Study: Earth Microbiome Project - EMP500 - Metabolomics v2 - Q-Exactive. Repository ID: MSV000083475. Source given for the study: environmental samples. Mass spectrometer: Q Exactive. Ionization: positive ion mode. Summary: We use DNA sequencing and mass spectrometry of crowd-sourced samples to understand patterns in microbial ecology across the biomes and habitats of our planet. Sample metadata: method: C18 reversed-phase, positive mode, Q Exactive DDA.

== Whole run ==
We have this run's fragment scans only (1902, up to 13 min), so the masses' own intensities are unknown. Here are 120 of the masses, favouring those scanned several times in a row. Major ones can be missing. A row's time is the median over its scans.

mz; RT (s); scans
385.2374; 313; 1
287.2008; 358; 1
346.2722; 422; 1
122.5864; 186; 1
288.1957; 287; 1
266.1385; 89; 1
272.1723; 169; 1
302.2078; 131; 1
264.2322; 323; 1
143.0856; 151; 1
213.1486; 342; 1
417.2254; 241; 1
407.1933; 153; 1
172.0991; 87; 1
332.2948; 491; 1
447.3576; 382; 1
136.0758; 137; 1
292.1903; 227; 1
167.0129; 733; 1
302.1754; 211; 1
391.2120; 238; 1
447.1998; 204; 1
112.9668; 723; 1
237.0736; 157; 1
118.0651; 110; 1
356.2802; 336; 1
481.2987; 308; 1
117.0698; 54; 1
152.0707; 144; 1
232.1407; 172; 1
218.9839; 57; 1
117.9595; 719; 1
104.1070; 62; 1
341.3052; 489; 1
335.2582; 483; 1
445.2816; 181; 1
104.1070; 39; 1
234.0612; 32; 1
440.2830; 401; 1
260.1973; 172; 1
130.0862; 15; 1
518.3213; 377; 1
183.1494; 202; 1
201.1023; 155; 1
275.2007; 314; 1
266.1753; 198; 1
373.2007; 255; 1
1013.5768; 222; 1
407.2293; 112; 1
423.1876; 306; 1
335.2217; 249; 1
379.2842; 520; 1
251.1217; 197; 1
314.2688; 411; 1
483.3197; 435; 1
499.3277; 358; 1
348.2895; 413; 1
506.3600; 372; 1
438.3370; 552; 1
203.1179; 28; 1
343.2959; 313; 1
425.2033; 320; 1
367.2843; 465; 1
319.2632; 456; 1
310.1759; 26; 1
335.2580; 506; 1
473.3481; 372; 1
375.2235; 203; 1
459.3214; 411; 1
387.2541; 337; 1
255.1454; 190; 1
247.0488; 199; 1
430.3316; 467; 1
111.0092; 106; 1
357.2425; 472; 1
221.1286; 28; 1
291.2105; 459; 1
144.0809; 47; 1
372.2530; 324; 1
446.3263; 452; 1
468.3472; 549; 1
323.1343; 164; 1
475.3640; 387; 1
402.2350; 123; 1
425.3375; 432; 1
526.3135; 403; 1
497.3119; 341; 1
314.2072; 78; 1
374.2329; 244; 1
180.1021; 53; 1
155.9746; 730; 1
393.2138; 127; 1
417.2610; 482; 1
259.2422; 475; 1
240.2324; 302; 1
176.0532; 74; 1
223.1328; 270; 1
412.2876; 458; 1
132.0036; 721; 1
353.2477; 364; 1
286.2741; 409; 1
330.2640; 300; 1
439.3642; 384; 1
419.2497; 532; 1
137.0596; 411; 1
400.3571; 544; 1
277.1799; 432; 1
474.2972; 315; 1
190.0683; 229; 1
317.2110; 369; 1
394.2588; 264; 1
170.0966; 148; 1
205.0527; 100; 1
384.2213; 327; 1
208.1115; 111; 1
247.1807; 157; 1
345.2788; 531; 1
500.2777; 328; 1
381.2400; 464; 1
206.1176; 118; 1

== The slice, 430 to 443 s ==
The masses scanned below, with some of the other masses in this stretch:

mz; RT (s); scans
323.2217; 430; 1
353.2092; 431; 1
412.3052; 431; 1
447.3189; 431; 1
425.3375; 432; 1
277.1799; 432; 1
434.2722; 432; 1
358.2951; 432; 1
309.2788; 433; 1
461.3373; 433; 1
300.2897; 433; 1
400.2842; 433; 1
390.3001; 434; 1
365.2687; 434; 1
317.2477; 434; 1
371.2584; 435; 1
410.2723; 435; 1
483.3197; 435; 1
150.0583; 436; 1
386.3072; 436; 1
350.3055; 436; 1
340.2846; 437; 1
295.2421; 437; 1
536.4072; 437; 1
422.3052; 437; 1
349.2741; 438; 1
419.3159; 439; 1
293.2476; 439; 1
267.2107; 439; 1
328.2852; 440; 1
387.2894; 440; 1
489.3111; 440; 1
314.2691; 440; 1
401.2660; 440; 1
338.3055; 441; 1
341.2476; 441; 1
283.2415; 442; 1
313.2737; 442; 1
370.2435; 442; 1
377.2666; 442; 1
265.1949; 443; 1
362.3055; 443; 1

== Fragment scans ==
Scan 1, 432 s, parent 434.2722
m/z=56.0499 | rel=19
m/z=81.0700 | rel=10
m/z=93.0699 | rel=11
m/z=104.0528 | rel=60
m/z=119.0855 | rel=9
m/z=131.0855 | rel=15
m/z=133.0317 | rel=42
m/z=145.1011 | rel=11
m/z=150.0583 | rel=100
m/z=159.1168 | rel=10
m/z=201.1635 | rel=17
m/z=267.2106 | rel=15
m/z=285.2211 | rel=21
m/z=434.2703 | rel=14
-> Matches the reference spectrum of FA 20:5 amide of methionine: C25H39NO3S, ion [M+H]+.

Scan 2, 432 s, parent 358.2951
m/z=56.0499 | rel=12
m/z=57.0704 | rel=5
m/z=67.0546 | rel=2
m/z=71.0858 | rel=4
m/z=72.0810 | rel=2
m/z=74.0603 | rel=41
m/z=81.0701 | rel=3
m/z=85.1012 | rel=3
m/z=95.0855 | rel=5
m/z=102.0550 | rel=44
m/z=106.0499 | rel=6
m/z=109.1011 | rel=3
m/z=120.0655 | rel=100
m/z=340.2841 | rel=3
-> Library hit: Thr-C16:0; C20H39NO4; [M+H]+; CCCCCCCCCCCCCCCC(=O)NC(C(=O)O)C(C)O. The spectrum does not separate it from CCCCCCCCCCCCCCCC(=O)NC(CCO)C(=O)O.

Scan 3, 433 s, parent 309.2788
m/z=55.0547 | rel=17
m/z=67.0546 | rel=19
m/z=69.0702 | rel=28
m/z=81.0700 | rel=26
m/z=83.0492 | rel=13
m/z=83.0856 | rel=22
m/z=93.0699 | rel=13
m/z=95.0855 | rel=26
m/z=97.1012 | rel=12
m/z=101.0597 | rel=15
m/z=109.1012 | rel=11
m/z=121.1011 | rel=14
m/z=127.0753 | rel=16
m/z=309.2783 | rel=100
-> The ion is C20H37O2+.

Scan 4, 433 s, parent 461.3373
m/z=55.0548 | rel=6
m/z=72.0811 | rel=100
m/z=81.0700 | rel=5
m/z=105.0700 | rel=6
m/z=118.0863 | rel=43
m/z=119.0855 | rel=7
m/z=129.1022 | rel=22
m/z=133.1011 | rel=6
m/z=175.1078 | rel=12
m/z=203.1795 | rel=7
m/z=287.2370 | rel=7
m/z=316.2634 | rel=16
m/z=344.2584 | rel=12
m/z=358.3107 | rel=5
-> Ion C27H45N2O4+, likely [M+H]+ of C27H44N2O4; structure open. Likely class: Carboxylic acids and derivatives.

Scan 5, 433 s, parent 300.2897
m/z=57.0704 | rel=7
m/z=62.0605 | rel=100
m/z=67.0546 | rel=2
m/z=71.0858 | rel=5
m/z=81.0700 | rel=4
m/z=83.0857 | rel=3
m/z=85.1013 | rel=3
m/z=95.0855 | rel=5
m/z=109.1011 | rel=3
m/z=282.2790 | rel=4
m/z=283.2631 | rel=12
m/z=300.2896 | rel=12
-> [M+H]+, C18H37NO2, CCCCCCCCCCCCCCCC(=O)NCCO, Palmitoylethanolamide [level 2] Chain isomers are possible. (Organic acids and derivatives > Carboximidic acids and derivatives)

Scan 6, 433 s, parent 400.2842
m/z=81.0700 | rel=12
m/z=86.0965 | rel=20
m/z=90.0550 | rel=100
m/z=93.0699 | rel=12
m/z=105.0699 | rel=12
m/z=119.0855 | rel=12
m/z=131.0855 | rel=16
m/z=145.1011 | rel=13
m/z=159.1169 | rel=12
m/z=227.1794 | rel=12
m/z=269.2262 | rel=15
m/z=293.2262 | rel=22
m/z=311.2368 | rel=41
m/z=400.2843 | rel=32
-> The ion is C25H38NO3+. Likely class: Carboxylic acids and derivatives.

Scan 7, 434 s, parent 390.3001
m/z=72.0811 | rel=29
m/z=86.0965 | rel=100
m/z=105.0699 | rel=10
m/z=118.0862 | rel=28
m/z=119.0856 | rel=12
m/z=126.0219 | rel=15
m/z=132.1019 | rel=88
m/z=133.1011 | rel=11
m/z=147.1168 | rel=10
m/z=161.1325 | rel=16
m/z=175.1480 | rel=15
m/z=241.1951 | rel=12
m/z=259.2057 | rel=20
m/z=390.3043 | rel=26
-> Level 3: C24H39NO3 | [M+H]+ | FA 18:4 amide of leucine or isomer. The chain is known only by its carbons and double bonds.

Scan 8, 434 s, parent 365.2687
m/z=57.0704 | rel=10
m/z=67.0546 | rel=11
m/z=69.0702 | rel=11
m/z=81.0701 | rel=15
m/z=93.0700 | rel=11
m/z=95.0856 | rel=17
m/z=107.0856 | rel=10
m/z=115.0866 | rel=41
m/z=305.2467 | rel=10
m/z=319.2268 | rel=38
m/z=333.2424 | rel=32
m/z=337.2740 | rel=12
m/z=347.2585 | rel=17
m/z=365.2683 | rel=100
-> Mass differences fit H2O to 347.2585, CO to 337.2740, CH4O to 333.2424, C2H6O to 319.2268. Low-mass fragments fit 115.0866 C5H11N2O+, 95.0856 C7H11+, 81.0701 C6H9+, 69.0702 C5H9+, 67.0546 C5H7+.

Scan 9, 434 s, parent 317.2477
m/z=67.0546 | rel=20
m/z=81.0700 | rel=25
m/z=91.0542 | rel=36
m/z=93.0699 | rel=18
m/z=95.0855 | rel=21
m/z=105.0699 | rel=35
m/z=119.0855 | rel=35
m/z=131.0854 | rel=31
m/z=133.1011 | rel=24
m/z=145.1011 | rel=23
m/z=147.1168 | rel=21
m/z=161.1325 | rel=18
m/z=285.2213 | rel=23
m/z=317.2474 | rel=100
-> The ion is C21H33O2+.

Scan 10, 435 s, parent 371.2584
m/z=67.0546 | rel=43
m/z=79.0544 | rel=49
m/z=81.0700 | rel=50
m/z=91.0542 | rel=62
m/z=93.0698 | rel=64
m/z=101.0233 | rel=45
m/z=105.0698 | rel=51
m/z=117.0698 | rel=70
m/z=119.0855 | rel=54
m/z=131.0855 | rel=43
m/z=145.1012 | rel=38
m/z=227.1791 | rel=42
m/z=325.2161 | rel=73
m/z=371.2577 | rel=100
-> Mass differences fit C2H6O to 325.2161. A weak lead: FA 22:6;O2 ethyl ester, C24H36O4, [M+H-H2O]+.

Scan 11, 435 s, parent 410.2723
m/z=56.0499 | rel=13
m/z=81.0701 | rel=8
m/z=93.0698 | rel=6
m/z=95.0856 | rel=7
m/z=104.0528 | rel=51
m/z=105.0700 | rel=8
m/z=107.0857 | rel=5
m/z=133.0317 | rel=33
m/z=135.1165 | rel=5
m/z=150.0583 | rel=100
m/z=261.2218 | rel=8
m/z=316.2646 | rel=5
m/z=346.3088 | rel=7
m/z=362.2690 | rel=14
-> Ion C23H40NO3S+, likely [M+H]+ of C23H39NO3S; structure open. Likely class: Carboxylic acids and derivatives.

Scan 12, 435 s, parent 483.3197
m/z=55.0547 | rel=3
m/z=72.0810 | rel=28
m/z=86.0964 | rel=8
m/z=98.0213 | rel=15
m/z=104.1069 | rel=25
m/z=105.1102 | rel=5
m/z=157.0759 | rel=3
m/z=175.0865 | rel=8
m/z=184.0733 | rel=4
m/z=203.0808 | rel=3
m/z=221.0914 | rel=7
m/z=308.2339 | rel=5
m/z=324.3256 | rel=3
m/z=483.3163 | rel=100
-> Elutes with scan 4, and together they fit one molecule, C27H44N2O4, as [M+H]+ there and [M+Na]+ here. Without that clue: Low-mass fragments fit 157.0759 C10H9N2+, 104.1069 C5H14NO+, 86.0964 C5H12N+, 72.0810 C4H10N+, 55.0547 C4H7+.

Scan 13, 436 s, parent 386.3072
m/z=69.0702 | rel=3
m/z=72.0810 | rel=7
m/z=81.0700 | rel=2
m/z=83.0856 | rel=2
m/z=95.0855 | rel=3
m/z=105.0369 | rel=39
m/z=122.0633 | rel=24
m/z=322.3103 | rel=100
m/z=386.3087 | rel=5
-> Ion C22H44NO2S+, likely [M+H]+ of C22H43NO2S; structure open.
Candidates for C22H43NO2S [M+H]+, with the chance of each: CCCCCCCCC=CCCCCCCCC(=O)NCCCS(C)=O (in silico): 0.19; none of these: 0.81

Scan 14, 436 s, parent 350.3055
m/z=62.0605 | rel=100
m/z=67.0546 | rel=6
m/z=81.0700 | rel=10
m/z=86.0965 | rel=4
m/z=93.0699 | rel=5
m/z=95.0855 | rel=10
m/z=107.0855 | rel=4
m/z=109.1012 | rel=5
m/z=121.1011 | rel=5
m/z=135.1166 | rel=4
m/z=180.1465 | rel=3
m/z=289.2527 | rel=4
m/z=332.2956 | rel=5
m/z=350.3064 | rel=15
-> A weak lead: NAE 20:3, C22H39NO2, [M+H]+.

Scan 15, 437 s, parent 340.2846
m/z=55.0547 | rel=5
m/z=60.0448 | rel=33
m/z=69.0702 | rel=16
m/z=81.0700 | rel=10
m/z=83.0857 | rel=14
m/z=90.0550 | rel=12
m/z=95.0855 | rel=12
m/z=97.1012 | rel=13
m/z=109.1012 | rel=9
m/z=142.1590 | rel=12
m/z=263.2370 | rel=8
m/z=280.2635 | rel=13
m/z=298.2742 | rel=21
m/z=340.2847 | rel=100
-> Ion C20H38NO3+, likely [M+H]+ of C20H37NO3; structure open.

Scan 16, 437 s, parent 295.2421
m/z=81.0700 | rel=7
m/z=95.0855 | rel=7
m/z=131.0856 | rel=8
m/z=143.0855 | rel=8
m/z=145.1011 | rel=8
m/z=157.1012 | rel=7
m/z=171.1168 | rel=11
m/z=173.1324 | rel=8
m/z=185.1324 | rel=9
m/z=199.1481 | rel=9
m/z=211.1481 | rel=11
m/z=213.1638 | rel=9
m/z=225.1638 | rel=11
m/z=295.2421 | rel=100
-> The ion is C22H31+.

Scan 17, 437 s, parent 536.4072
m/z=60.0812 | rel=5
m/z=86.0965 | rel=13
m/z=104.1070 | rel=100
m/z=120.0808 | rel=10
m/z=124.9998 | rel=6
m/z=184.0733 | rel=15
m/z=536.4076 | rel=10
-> Probably LPC O-20:1, C28H58NO6P, as [M+H]+.

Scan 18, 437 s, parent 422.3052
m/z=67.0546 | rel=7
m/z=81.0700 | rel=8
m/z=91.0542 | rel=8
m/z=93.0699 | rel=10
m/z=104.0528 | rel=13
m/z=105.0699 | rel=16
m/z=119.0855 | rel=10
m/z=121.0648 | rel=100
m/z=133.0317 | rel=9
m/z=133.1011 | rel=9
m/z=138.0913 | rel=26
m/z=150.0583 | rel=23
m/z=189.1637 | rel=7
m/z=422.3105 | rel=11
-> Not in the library, but it fragments like FA 18:4 amide of tyramine offset by +26.0157 = +C2H2. That gives C28H39NO2 ([M+H]+). Suggests C2H2 more (two carbons and a double bond). Treat the relationship as a lead only.

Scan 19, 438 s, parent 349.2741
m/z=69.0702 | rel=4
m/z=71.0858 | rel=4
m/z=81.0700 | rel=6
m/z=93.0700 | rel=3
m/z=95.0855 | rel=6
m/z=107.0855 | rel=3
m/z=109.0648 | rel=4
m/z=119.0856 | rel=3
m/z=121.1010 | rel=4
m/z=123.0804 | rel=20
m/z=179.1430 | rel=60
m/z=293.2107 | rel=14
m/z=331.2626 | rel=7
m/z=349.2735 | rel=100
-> Ion C22H37O3+, likely [M+H]+ of C22H36O3; structure open.
Candidates for C22H36O3 [M+H]+, with the chance of each: 12,15-Epoxy-13,14-dimethyleicosa-10,12,14-trienoic acid, CCCCCc1oc(C=CCCCCCCCCC(=O)O)c(C)c1C: 0.38; none of these: 0.62

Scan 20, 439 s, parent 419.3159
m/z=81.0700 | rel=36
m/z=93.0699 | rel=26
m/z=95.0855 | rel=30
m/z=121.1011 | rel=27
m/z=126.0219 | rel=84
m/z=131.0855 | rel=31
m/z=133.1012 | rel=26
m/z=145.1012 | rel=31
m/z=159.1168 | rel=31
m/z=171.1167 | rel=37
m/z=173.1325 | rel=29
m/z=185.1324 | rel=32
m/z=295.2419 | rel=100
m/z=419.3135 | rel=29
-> Ion C26H43O4+, likely [M+H]+ of C26H42O4; structure open. Likely class: Glycerolipids.
Candidates for C26H42O4 [M+H]+, with the chance of each: CCC=CCC=CCC=CCC=CCC=CCC=CCC(COCC(O)CO)OC: 0.55; none of these: 0.45

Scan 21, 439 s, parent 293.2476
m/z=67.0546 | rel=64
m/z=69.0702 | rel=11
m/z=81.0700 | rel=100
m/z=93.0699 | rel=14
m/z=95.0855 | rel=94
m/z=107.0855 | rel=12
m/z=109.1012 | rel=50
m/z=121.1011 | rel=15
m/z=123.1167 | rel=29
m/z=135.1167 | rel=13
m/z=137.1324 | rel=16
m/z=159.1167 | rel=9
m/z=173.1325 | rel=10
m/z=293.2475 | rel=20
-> A weak lead: FA 18:3 methyl ester, C19H32O2, [M+H]+.

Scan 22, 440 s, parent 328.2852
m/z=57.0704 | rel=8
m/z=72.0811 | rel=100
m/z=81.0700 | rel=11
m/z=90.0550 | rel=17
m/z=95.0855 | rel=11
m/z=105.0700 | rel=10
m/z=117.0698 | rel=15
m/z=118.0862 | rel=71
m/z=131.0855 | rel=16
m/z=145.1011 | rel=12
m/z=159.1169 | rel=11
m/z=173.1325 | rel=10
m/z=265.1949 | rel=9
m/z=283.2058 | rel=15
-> Level 3: related to the [M+H]+ ion of Leu-C14:0, CCCCCCCCCCCCCC(=O)NC(CC(C)C)C(=O)O, with -CH2 (-14.0157 Da). Ion C19H38NO3+, neutral C19H37NO3. Most simply one CH2 fewer (demethylated form or lower homolog), position undetermined. Treat the relationship as a lead only.

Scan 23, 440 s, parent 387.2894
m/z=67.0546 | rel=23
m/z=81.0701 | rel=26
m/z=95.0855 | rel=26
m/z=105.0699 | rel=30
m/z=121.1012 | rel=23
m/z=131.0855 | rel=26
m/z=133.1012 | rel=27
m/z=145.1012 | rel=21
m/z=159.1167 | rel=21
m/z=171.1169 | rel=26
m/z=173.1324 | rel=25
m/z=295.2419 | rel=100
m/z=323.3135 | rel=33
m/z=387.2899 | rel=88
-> The ion is C25H39O3+.

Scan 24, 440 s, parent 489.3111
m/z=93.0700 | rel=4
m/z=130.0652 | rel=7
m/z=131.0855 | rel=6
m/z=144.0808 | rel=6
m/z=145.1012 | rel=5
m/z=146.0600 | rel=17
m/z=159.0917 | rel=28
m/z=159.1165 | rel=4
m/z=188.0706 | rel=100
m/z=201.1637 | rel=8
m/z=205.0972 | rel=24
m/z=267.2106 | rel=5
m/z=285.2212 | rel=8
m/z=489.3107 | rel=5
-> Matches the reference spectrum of FA 20:5 amide of tryptophan: C31H40N2O3, ion [M+H]+. Belongs to N-acyl amide.

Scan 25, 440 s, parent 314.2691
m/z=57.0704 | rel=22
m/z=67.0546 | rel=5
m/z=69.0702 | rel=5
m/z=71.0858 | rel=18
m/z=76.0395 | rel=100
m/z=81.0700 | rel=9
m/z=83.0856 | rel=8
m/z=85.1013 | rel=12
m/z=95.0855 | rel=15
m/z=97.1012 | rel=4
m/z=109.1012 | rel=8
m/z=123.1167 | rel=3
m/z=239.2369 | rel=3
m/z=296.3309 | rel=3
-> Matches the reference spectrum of N-palmitoylglycine. Formula C18H35NO3, ion [M+H]+, structure CCCCCCCCCCCCCCCC(=O)NCC(=O)O. Chain isomers are possible. Compound class: Organic acids and derivatives > Carboxylic acids and derivatives.

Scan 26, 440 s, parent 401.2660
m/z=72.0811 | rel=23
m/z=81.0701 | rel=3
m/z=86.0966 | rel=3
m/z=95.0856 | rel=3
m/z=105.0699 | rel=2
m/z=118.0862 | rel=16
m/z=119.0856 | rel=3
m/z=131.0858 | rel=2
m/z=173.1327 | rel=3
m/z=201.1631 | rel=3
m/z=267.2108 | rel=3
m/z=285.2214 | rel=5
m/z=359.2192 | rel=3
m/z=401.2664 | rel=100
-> Mass differences fit C3H6 to 359.2192. Low-mass fragments fit 119.0856 C9H11+, 118.0862 C5H12NO2+, 95.0856 C7H11+, 86.0966 C5H12N+, 72.0811 C4H10N+. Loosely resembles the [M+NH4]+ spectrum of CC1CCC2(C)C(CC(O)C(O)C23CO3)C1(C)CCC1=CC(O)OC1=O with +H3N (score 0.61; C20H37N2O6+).

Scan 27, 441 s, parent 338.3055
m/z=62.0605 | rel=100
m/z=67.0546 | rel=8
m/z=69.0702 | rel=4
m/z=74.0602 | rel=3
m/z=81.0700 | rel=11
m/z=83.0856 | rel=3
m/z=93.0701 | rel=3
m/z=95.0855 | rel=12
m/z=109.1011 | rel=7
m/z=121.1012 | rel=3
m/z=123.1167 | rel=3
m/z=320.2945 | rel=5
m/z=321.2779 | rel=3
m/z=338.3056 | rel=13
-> NAE 19:2, C21H39NO2, [M+H]+; N-acylethanolamine by its class-specific fragments.

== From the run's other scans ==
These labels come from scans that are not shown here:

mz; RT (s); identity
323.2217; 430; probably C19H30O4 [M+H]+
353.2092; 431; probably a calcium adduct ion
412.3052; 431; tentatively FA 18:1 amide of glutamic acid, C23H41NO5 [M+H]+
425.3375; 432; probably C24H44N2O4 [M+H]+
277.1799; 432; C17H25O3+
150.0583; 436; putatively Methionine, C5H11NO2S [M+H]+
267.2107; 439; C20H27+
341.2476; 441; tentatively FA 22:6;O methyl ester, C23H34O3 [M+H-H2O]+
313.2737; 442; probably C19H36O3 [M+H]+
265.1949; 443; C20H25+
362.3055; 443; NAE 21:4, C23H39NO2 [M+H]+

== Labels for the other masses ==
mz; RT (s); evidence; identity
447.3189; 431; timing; probably [M+Na]+ of the molecule that gives 425.3375 (C24H44N2O4)
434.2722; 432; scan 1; putatively FA 20:5 amide of methionine, C25H39NO3S [M+H]+
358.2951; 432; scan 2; putatively Thr-C16:0 or an isomer, C20H39NO4 [M+H]+
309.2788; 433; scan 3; C20H37O2+
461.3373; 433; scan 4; probably C27H44N2O4 [M+H]+
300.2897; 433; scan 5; putatively Palmitoylethanolamide or an isomer, C18H37NO2 [M+H]+
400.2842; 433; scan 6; C25H38NO3+
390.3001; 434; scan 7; tentatively FA 18:4 amide of leucine or an isomer, C24H39NO3 [M+H]+
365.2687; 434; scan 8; not assigned
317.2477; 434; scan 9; C21H33O2+
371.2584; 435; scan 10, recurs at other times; tentatively FA 22:6;O2 ethyl ester, C24H36O4 [M+H-H2O]+ (perhaps background, or a peak's tail)
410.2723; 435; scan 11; probably C23H39NO3S [M+H]+
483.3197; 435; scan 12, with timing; probably [M+Na]+ of the molecule that gives 461.3373 (C27H44N2O4)
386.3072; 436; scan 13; probably C22H43NO2S [M+H]+
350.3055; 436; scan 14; tentatively NAE 20:3, C22H39NO2 [M+H]+
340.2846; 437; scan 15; probably C20H37NO3 [M+H]+
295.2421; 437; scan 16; C22H31+
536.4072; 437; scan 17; likely LPC O-20:1, C28H58NO6P [M+H]+
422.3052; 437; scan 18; probably C28H39NO2 [M+H]+
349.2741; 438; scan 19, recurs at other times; probably C22H36O3 [M+H]+ (perhaps background, or a peak's tail)
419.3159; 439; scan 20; probably C26H42O4 [M+H]+
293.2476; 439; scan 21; tentatively FA 18:3 methyl ester, C19H32O2 [M+H]+
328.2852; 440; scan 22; probably C19H37NO3 [M+H]+
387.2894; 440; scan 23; C25H39O3+
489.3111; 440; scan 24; putatively FA 20:5 amide of tryptophan, C31H40N2O3 [M+H]+
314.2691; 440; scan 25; putatively N-palmitoylglycine or an isomer, C18H35NO3 [M+H]+
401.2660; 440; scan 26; not assigned
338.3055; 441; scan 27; NAE 19:2, C21H39NO2 [M+H]+
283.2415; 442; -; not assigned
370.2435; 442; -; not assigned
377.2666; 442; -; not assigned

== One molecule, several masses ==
- At 432 s, 2 masses probably come from one molecule, C24H44N2O4: 425.3375 [M+H]+ and 447.3189 [M+Na]+.
- At 433 s, 2 masses probably come from one molecule, C27H44N2O4: 461.3373 [M+H]+ and 483.3197 [M+Na]+.